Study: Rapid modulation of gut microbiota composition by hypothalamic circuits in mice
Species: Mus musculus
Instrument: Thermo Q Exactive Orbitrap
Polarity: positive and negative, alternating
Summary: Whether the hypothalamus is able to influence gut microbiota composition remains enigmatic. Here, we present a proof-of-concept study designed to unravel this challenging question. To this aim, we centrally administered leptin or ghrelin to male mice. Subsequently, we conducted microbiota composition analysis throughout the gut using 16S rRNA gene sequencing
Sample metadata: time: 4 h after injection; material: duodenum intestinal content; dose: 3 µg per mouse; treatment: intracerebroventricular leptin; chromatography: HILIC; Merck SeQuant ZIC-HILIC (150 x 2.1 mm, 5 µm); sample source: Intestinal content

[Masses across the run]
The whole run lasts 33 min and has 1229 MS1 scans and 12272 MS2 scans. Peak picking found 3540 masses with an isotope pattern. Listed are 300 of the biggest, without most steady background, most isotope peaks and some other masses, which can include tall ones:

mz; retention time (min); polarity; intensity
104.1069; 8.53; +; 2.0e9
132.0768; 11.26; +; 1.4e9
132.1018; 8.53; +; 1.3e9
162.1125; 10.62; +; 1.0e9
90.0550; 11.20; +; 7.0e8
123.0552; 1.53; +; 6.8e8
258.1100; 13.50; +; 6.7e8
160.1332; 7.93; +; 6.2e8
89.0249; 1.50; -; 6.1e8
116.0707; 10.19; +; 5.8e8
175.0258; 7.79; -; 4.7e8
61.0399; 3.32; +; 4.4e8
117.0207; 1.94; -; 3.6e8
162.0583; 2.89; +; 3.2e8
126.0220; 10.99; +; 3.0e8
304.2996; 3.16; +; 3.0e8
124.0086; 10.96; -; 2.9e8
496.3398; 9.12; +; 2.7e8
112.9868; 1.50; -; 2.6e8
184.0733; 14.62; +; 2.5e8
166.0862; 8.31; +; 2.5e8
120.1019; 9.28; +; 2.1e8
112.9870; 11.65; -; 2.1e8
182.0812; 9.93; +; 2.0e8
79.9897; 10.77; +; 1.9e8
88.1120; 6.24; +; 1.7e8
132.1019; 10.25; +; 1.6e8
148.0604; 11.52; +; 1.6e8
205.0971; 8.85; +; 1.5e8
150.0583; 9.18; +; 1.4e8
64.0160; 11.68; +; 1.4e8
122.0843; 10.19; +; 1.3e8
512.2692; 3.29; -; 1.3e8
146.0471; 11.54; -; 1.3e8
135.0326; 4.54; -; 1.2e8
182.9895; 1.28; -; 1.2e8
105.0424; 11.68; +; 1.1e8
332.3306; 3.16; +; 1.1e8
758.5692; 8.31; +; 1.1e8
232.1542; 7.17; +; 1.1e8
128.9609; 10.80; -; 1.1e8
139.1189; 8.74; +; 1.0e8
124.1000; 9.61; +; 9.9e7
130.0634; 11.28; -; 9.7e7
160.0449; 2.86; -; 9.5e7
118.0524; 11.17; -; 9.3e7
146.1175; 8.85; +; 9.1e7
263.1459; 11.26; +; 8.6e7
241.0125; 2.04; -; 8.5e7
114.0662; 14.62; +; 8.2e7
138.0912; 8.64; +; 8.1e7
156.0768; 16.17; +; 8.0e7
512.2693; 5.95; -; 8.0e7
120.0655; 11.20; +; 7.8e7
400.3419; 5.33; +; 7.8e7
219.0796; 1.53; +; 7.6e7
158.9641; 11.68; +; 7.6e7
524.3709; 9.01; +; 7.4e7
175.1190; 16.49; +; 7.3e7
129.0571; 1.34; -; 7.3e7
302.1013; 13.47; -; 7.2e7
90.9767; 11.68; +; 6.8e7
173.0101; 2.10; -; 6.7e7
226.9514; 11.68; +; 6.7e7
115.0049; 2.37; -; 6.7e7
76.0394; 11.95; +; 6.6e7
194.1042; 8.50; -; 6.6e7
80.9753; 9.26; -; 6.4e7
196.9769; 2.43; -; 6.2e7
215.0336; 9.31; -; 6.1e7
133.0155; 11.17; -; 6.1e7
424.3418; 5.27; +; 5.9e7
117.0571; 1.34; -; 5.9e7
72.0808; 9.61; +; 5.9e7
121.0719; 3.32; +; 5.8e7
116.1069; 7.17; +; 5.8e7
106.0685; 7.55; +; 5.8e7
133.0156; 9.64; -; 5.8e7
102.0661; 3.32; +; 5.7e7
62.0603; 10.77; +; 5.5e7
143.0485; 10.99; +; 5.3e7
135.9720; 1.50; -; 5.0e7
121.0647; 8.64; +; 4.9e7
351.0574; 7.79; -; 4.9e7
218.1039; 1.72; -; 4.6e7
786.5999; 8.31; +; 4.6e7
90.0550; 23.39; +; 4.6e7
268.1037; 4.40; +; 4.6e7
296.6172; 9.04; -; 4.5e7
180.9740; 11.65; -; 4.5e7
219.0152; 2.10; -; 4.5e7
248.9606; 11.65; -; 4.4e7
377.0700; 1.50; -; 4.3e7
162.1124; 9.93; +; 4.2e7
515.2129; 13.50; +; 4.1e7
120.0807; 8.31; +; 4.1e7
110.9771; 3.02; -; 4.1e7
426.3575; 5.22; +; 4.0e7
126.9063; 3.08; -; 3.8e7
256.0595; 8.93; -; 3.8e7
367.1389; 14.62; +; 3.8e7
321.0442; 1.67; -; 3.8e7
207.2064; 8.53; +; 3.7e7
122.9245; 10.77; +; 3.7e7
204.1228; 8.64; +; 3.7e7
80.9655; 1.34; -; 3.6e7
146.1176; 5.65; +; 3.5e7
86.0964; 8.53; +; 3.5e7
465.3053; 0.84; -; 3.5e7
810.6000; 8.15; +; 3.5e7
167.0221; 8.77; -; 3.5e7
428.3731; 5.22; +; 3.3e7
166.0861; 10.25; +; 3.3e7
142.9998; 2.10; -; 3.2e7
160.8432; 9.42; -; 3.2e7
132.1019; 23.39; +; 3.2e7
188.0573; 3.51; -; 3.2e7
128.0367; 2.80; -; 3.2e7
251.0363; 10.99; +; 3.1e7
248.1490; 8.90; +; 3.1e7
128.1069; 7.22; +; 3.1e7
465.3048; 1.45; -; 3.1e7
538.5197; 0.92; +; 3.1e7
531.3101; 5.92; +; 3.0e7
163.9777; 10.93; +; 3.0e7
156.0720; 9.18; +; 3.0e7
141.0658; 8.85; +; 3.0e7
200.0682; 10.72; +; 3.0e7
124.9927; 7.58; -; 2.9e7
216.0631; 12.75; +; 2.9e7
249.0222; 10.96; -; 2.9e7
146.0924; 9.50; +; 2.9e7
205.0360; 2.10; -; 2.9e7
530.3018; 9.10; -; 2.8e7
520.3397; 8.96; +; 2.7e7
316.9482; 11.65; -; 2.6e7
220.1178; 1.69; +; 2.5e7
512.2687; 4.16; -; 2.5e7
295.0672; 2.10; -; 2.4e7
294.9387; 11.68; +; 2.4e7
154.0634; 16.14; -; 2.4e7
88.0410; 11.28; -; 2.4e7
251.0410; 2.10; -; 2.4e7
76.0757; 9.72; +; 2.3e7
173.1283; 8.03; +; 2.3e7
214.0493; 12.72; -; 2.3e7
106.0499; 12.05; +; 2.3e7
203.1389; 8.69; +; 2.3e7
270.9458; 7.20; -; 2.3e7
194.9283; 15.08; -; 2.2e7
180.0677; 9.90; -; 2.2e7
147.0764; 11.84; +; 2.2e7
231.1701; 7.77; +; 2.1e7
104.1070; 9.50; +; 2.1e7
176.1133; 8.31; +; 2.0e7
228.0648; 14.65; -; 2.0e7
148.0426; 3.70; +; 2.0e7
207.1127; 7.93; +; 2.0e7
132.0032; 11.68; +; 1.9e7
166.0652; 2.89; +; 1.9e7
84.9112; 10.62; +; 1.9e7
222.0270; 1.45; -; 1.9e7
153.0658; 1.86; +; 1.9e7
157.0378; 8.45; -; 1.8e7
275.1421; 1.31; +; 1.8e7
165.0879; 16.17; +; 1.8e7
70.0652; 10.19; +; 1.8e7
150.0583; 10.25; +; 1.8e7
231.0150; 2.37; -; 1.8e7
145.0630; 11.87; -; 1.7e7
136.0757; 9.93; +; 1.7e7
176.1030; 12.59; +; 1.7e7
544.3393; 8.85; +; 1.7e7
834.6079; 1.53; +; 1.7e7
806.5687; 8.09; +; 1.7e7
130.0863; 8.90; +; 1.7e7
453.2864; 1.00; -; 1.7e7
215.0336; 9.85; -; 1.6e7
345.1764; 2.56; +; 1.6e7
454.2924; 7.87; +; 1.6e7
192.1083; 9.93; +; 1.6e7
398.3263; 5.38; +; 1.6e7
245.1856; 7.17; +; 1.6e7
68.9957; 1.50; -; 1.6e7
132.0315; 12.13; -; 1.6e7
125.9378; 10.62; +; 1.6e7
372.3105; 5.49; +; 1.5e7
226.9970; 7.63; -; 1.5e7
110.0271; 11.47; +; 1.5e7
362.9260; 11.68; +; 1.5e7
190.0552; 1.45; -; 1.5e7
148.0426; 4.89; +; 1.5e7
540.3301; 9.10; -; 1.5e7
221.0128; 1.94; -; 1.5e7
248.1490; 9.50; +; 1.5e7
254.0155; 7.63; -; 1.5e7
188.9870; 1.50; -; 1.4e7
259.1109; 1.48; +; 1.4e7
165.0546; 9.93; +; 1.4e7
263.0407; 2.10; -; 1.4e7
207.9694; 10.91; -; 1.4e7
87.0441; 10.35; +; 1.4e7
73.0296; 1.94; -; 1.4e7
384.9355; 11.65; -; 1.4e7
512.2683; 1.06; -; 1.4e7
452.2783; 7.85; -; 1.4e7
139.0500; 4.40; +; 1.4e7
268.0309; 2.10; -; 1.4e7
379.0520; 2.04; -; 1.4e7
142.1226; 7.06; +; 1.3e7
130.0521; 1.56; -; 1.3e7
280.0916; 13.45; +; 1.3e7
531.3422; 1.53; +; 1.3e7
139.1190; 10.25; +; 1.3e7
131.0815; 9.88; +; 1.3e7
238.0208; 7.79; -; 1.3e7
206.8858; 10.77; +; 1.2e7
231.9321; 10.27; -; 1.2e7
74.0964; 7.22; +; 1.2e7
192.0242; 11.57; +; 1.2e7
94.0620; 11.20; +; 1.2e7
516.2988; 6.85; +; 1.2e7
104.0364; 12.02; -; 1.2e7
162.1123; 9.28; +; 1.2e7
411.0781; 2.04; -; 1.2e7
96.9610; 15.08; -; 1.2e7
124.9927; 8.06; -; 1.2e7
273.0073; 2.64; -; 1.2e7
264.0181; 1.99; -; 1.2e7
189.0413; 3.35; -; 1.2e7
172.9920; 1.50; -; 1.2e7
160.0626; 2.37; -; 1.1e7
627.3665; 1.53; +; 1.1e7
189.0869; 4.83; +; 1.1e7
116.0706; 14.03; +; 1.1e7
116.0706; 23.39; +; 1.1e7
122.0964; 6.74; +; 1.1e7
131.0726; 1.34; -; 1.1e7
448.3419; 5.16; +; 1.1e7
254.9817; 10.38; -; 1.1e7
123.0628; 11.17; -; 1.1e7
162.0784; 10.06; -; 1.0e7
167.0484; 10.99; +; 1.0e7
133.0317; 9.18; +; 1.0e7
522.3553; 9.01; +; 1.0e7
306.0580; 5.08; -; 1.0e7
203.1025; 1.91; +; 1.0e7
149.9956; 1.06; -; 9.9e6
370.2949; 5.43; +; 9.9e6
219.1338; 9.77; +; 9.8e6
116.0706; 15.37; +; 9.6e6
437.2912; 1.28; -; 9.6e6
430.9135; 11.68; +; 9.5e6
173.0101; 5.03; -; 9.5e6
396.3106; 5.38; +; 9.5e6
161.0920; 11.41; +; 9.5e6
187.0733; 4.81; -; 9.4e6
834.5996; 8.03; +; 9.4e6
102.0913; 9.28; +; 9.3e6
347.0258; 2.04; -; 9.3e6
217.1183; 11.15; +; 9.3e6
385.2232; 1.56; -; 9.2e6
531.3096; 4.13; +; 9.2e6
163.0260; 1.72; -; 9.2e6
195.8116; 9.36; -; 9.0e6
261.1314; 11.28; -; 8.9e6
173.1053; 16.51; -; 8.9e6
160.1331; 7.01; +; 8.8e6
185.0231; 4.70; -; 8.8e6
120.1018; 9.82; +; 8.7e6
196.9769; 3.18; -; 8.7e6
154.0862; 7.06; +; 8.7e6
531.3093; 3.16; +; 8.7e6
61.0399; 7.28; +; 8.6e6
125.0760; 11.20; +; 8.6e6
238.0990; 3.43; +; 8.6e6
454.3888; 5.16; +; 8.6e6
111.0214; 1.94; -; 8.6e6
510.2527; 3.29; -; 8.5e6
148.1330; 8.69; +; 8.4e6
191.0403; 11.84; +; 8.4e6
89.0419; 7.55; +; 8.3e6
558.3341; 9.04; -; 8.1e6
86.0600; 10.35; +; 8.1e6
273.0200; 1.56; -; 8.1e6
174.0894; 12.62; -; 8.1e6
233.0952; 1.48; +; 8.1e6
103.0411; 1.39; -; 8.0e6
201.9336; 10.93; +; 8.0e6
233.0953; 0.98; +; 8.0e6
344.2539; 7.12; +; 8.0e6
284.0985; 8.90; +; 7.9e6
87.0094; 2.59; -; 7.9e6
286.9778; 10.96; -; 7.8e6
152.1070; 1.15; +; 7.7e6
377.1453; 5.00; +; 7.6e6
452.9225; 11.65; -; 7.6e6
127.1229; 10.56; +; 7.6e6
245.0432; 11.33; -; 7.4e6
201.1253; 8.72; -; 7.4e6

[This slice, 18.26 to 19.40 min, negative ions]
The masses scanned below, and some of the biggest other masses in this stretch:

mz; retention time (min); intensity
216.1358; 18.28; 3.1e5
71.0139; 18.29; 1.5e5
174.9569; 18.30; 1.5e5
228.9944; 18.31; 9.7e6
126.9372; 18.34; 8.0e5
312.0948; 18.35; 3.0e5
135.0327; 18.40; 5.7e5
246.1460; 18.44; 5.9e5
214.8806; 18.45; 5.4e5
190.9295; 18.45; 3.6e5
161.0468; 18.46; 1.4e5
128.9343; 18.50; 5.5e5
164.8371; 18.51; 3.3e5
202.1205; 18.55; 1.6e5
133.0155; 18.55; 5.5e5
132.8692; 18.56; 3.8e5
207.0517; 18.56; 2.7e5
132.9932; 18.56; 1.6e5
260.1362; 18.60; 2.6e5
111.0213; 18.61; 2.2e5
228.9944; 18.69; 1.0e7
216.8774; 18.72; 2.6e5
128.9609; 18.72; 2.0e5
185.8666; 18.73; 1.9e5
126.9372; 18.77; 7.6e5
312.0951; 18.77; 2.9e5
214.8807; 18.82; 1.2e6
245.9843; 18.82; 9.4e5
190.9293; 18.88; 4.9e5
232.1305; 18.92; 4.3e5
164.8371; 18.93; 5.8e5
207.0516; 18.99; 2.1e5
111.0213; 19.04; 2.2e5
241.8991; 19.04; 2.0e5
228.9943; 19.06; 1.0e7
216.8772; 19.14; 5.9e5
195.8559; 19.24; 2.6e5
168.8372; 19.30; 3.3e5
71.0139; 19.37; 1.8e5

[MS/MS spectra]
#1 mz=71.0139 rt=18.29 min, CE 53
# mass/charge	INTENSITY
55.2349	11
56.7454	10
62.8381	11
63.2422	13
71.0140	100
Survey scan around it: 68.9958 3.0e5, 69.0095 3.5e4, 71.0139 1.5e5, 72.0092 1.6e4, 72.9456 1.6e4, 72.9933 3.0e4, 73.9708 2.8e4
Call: The ion is C3H3O2-. A better scan would help confirm this.

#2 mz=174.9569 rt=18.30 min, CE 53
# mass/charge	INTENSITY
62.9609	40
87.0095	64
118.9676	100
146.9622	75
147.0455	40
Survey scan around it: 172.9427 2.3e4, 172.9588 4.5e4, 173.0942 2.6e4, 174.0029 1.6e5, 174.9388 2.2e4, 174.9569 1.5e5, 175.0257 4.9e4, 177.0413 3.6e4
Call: Tentative composition C2H5ClO5P-. (p = 0.52).
Fragment ions: 118.9676 = H5ClO3P-; 146.9622 = CH5ClO4P-

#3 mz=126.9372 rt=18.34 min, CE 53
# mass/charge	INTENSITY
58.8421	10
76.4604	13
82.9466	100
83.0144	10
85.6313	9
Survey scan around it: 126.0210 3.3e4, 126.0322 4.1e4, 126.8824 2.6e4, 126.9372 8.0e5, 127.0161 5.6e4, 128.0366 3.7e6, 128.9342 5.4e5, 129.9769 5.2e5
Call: Likely inorganic or metal-containing ion. A better scan would help confirm this. (p = 0.78)

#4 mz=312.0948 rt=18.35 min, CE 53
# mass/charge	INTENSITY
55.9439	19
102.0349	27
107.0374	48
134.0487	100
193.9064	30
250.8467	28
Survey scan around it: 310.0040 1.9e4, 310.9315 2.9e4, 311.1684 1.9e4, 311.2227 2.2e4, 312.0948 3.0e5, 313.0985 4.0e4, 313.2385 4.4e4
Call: Tentative composition C11H14N5O6-. (p = 0.66).
Fragment ions: 102.0349 = C7H4N-; 134.0487 = C7H6N2O-•

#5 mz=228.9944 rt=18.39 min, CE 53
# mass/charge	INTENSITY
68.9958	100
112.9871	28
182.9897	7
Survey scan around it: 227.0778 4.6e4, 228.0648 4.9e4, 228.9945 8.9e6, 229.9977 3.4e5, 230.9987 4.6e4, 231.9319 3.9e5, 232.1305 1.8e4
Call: Tentative composition C4H3F6O4-. (p = 0.84).
Fragment ions: 68.9958 = CF3-; 182.9897 = C3HF6O2-

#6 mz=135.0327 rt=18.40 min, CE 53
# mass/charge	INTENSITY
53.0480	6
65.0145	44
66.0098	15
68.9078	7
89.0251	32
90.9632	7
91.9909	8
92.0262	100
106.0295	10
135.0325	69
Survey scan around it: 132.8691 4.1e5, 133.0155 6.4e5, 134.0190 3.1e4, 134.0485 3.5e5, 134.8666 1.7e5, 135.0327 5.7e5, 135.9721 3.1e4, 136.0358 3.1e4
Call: Neutral losses: HNCO to 92.0262. Low-mass fragments fit 106.0295 C6H4NO-. No confident formula. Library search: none.

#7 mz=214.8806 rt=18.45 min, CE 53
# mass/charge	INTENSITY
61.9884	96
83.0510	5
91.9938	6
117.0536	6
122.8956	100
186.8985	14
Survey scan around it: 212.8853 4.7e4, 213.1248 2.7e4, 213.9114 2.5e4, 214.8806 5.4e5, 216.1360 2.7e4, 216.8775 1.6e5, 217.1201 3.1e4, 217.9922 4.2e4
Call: Likely inorganic or metal-containing ion. (p = 0.80)

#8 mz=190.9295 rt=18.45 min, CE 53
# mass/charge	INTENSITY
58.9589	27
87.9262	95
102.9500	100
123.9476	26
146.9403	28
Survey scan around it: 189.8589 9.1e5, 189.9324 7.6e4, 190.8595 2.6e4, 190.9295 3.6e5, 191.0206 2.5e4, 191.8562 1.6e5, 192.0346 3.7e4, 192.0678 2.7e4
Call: Likely inorganic or metal-containing ion. (p = 0.80)

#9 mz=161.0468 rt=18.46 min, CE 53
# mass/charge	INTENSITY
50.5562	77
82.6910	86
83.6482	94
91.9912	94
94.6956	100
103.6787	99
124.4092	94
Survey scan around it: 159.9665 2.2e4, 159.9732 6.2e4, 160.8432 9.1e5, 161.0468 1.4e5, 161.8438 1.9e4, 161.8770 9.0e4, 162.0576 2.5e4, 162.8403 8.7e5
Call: Tentative composition C7H5N4O-. This ion alone may not settle the call. The spectrum may be mixed.

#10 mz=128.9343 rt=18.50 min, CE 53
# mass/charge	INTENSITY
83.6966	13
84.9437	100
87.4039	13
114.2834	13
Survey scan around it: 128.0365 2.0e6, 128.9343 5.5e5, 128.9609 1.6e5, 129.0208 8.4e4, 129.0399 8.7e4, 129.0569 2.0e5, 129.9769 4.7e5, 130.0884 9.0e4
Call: Likely inorganic or metal-containing ion. A better scan would help confirm this. (p = 0.78) The spectrum may be mixed.

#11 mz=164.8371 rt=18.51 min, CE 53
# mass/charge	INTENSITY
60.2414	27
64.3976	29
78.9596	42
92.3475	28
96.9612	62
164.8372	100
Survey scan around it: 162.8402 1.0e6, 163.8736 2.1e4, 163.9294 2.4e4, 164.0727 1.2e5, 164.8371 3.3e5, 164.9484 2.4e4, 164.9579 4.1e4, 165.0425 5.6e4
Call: Likely inorganic or metal-containing ion. A better scan would help confirm this. (p = 0.78)

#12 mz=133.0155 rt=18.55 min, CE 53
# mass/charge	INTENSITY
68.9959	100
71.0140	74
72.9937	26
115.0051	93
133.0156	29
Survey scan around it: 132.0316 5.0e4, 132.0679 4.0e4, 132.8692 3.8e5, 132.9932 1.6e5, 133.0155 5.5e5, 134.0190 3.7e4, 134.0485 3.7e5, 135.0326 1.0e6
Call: Tentative composition C5HN4O-. A better scan would help confirm this.

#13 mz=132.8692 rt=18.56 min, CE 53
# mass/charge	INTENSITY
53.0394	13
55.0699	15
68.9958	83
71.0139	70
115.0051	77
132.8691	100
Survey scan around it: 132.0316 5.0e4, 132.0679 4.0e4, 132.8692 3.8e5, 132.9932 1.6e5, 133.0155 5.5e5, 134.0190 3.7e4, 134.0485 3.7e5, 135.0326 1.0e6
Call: No confident formula. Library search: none. The spectrum may be mixed.

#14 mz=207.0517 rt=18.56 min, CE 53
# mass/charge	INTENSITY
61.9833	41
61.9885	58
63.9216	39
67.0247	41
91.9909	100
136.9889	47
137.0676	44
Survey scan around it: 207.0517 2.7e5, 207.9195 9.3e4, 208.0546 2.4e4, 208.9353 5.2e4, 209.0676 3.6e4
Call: Tentative composition C7H11O7-. A better scan would help confirm this. Some main peaks are unassigned, so the spectrum may be mixed.

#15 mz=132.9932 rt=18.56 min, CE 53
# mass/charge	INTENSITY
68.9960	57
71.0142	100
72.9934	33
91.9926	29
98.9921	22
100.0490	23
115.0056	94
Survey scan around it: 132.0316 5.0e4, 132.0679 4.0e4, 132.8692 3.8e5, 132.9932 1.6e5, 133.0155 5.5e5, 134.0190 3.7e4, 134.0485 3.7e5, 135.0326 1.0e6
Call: Low-mass fragments fit 71.0142 C3H3O2-. No confident formula. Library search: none. The spectrum may be mixed.

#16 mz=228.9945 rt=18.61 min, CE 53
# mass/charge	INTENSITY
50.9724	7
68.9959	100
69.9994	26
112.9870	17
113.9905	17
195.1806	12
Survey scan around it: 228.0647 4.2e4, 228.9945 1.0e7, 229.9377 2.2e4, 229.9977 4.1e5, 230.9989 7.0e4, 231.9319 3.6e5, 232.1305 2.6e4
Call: Tentative composition C4H3F6O4-. A better scan would help confirm this. (p = 0.83).
Fragment ions: 68.9959 = CF3-

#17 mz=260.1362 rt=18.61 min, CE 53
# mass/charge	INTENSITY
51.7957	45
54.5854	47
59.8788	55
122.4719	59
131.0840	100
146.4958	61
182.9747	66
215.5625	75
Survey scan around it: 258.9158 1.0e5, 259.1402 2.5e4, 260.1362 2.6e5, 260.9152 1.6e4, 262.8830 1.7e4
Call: Tentative composition C9H18N5O4-. A better scan would help confirm this. Some main peaks are unassigned, so the spectrum may be mixed.

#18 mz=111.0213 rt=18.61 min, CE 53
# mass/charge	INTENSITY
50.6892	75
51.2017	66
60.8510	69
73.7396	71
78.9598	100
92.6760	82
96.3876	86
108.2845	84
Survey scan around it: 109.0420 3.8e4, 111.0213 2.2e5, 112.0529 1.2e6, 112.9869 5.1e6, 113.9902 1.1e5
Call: Likely inorganic or metal-containing ion. A better scan would help confirm this. (p = 0.78)

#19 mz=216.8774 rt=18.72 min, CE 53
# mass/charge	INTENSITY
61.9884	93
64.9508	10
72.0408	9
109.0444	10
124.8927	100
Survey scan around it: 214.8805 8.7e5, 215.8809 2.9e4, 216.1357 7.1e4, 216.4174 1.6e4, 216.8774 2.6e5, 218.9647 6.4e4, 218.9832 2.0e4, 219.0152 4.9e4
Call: Likely inorganic or metal-containing ion. A better scan would help confirm this. (p = 0.78)

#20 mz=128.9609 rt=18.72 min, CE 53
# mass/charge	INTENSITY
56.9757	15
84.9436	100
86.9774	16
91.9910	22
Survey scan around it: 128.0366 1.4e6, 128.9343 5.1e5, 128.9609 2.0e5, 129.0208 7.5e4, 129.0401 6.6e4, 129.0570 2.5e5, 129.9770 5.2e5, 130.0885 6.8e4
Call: Likely inorganic or metal-containing ion. (p = 0.80) The spectrum may be mixed.

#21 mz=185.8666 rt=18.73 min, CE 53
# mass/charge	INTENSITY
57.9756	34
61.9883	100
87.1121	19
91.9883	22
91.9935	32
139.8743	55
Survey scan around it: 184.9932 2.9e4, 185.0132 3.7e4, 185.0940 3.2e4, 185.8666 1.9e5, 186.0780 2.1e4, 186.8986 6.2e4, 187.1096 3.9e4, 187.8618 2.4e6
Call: Likely inorganic or metal-containing ion. A better scan would help confirm this. (p = 0.78)

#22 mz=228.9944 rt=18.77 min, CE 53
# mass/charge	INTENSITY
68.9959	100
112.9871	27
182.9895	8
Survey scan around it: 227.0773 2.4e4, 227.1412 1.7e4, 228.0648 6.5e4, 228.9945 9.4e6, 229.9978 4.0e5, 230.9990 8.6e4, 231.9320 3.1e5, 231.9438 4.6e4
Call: Tentative composition C4H3F6O4-. (p = 0.84).
Fragment ions: 68.9959 = CF3-; 182.9895 = C3HF6O2-

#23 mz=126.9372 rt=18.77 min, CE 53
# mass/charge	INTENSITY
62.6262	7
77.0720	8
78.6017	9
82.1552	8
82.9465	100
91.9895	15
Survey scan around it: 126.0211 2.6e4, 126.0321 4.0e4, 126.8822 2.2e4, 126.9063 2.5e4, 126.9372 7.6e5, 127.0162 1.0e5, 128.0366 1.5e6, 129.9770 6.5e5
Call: Likely inorganic or metal-containing ion. A better scan would help confirm this. (p = 0.78)

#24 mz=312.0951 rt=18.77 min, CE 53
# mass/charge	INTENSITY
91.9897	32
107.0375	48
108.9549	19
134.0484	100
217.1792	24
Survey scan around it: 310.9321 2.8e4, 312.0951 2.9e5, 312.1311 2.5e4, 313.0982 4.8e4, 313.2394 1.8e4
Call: Tentative composition C11H14N5O6-. (p = 0.52).
Fragment ions: 107.0375 = C6H5NO-•

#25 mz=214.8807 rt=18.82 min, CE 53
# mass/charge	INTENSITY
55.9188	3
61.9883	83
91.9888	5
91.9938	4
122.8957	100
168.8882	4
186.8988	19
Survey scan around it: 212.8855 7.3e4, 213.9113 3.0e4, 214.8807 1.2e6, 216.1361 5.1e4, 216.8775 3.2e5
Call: Likely inorganic or metal-containing ion. (p = 0.80)

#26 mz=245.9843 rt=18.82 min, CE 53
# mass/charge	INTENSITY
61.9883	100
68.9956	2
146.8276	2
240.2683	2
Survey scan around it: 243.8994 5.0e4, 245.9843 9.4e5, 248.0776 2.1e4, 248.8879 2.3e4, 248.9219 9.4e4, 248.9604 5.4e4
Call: Candidate ion formulas, none certain: C4H9NO7PS- 0.16. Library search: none.

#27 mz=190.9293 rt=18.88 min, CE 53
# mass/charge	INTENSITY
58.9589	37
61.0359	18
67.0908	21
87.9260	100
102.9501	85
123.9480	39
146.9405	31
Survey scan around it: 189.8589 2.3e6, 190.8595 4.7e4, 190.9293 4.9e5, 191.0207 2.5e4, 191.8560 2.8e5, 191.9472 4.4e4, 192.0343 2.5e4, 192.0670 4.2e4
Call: Likely inorganic or metal-containing ion. (p = 0.80)

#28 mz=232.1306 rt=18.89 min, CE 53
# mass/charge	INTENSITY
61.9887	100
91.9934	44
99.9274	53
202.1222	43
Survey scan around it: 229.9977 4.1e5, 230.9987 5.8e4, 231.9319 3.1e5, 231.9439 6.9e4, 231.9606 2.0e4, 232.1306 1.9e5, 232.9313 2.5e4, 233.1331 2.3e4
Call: Tentative composition C9H18N3O4-. A better scan would help confirm this. The spectrum may be mixed.

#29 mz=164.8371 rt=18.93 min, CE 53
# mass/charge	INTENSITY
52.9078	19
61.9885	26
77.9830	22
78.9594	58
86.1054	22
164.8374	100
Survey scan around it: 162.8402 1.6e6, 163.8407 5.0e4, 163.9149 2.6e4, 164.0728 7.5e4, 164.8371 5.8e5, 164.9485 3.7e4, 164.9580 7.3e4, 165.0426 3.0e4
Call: Likely inorganic or metal-containing ion. (p = 0.65)

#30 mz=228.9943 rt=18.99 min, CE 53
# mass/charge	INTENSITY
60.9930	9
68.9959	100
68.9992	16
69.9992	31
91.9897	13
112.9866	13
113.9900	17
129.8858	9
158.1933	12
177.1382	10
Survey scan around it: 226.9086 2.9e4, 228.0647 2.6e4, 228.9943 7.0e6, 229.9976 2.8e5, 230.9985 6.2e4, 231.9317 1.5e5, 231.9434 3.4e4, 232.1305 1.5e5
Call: Tentative composition C4H3F6O4-. A better scan would help confirm this. (p = 0.83).
Fragment ions: 60.9930 = CHO3-; 68.9959 = CF3-; 112.9866 = C2F3O2-

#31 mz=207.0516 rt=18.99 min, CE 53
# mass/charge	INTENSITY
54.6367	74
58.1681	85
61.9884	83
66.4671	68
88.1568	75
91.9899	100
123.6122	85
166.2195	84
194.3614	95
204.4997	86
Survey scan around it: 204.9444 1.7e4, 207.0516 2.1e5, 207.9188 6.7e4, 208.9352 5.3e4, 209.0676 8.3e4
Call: Tentative composition C7H11O7-. A better scan would help confirm this. Some main peaks are unassigned, so the spectrum may be mixed.

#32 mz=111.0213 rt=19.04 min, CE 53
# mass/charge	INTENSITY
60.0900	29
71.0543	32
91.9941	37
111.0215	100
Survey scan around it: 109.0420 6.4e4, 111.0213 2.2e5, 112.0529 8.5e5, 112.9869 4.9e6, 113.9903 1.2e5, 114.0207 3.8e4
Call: Likely inorganic or metal-containing ion. A better scan would help confirm this. (p = 0.77)

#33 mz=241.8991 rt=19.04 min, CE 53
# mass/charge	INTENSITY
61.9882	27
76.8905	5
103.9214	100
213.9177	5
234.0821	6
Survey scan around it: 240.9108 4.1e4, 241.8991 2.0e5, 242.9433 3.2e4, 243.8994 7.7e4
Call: Likely inorganic or metal-containing ion. (p = 0.80)

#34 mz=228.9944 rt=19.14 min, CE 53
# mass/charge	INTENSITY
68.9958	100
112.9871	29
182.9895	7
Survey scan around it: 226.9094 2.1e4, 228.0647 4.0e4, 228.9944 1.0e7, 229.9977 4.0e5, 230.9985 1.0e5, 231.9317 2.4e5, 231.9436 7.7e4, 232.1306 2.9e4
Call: Tentative composition C4H3F6O4-. (p = 0.84).
Fragment ions: 68.9958 = CF3-; 182.9895 = C3HF6O2-

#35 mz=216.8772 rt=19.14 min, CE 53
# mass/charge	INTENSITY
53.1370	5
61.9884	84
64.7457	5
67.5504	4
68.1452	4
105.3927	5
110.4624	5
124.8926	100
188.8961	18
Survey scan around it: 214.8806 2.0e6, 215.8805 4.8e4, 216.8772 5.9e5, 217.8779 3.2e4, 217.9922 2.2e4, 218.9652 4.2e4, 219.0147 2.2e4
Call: Likely inorganic or metal-containing ion. (p = 0.80)

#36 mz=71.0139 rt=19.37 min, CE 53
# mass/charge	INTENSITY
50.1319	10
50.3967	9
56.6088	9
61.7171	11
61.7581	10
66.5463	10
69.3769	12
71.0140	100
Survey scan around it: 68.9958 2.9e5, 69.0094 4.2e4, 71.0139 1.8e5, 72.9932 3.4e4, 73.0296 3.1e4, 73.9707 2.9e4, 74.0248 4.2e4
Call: Tentative composition C3H3O2-. A better scan would help confirm this.

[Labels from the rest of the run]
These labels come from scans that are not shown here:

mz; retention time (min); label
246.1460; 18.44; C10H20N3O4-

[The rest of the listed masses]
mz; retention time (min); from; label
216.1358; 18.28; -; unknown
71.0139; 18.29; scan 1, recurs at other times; probably C3H3O2- (perhaps background, or a peak's tail)
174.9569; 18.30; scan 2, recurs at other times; tentatively C2H5ClO5P- (perhaps background, or a peak's tail)
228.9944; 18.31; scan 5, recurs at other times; tentatively C4H3F6O4- (perhaps background, or a peak's tail)
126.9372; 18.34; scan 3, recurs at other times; probably an inorganic or metal-containing ion (perhaps background, or a peak's tail)
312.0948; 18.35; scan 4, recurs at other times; tentatively C11H14N5O6- (perhaps background, or a peak's tail)
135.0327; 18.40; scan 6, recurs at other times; unknown (perhaps background, or a peak's tail)
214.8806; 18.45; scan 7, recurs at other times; probably an inorganic or metal-containing ion (perhaps background, or a peak's tail)
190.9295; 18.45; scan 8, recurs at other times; probably an inorganic or metal-containing ion (perhaps background, or a peak's tail)
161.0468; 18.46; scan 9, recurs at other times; tentatively C7H5N4O- (the spectrum may be mixed) (perhaps background, or a peak's tail)
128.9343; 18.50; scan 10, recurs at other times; probably an inorganic or metal-containing ion (perhaps background, or a peak's tail)
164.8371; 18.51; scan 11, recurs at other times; probably an inorganic or metal-containing ion (perhaps background, or a peak's tail)
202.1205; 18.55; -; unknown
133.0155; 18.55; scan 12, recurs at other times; tentatively C5HN4O- (perhaps background, or a peak's tail)
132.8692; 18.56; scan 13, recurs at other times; unknown (perhaps background, or a peak's tail)
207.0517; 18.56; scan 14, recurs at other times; tentatively C7H11O7- (the spectrum may be mixed) (perhaps background, or a peak's tail)
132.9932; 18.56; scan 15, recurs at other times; unknown (perhaps background, or a peak's tail)
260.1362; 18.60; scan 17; tentatively C9H18N5O4- (the spectrum may be mixed)
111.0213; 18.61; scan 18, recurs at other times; probably an inorganic or metal-containing ion (perhaps background, or a peak's tail)
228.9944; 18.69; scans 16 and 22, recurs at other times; tentatively C4H3F6O4- (perhaps background, or a peak's tail)
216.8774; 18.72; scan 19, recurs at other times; probably an inorganic or metal-containing ion (perhaps background, or a peak's tail)
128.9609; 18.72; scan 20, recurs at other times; probably an inorganic or metal-containing ion (perhaps background, or a peak's tail)
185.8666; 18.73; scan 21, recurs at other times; probably an inorganic or metal-containing ion (perhaps background, or a peak's tail)
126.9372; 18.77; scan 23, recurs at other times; probably an inorganic or metal-containing ion (perhaps background, or a peak's tail)
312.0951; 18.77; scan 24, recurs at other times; tentatively C11H14N5O6- (perhaps background, or a peak's tail)
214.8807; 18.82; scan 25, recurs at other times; probably an inorganic or metal-containing ion (perhaps background, or a peak's tail)
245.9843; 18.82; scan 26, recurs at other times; unknown (perhaps background, or a peak's tail)
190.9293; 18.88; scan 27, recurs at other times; probably an inorganic or metal-containing ion (perhaps background, or a peak's tail)
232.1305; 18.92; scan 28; tentatively C9H18N3O4- (the spectrum may be mixed)
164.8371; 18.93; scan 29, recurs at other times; probably an inorganic or metal-containing ion (perhaps background, or a peak's tail)
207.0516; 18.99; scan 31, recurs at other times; tentatively C7H11O7- (the spectrum may be mixed) (perhaps background, or a peak's tail)
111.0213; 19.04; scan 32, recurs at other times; probably an inorganic or metal-containing ion (perhaps background, or a peak's tail)
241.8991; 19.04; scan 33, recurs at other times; probably an inorganic or metal-containing ion (perhaps background, or a peak's tail)
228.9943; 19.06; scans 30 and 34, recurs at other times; tentatively C4H3F6O4- (perhaps background, or a peak's tail)
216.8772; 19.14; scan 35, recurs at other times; probably an inorganic or metal-containing ion (perhaps background, or a peak's tail)
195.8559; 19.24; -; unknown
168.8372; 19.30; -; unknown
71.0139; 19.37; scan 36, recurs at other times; tentatively C3H3O2- (perhaps background, or a peak's tail)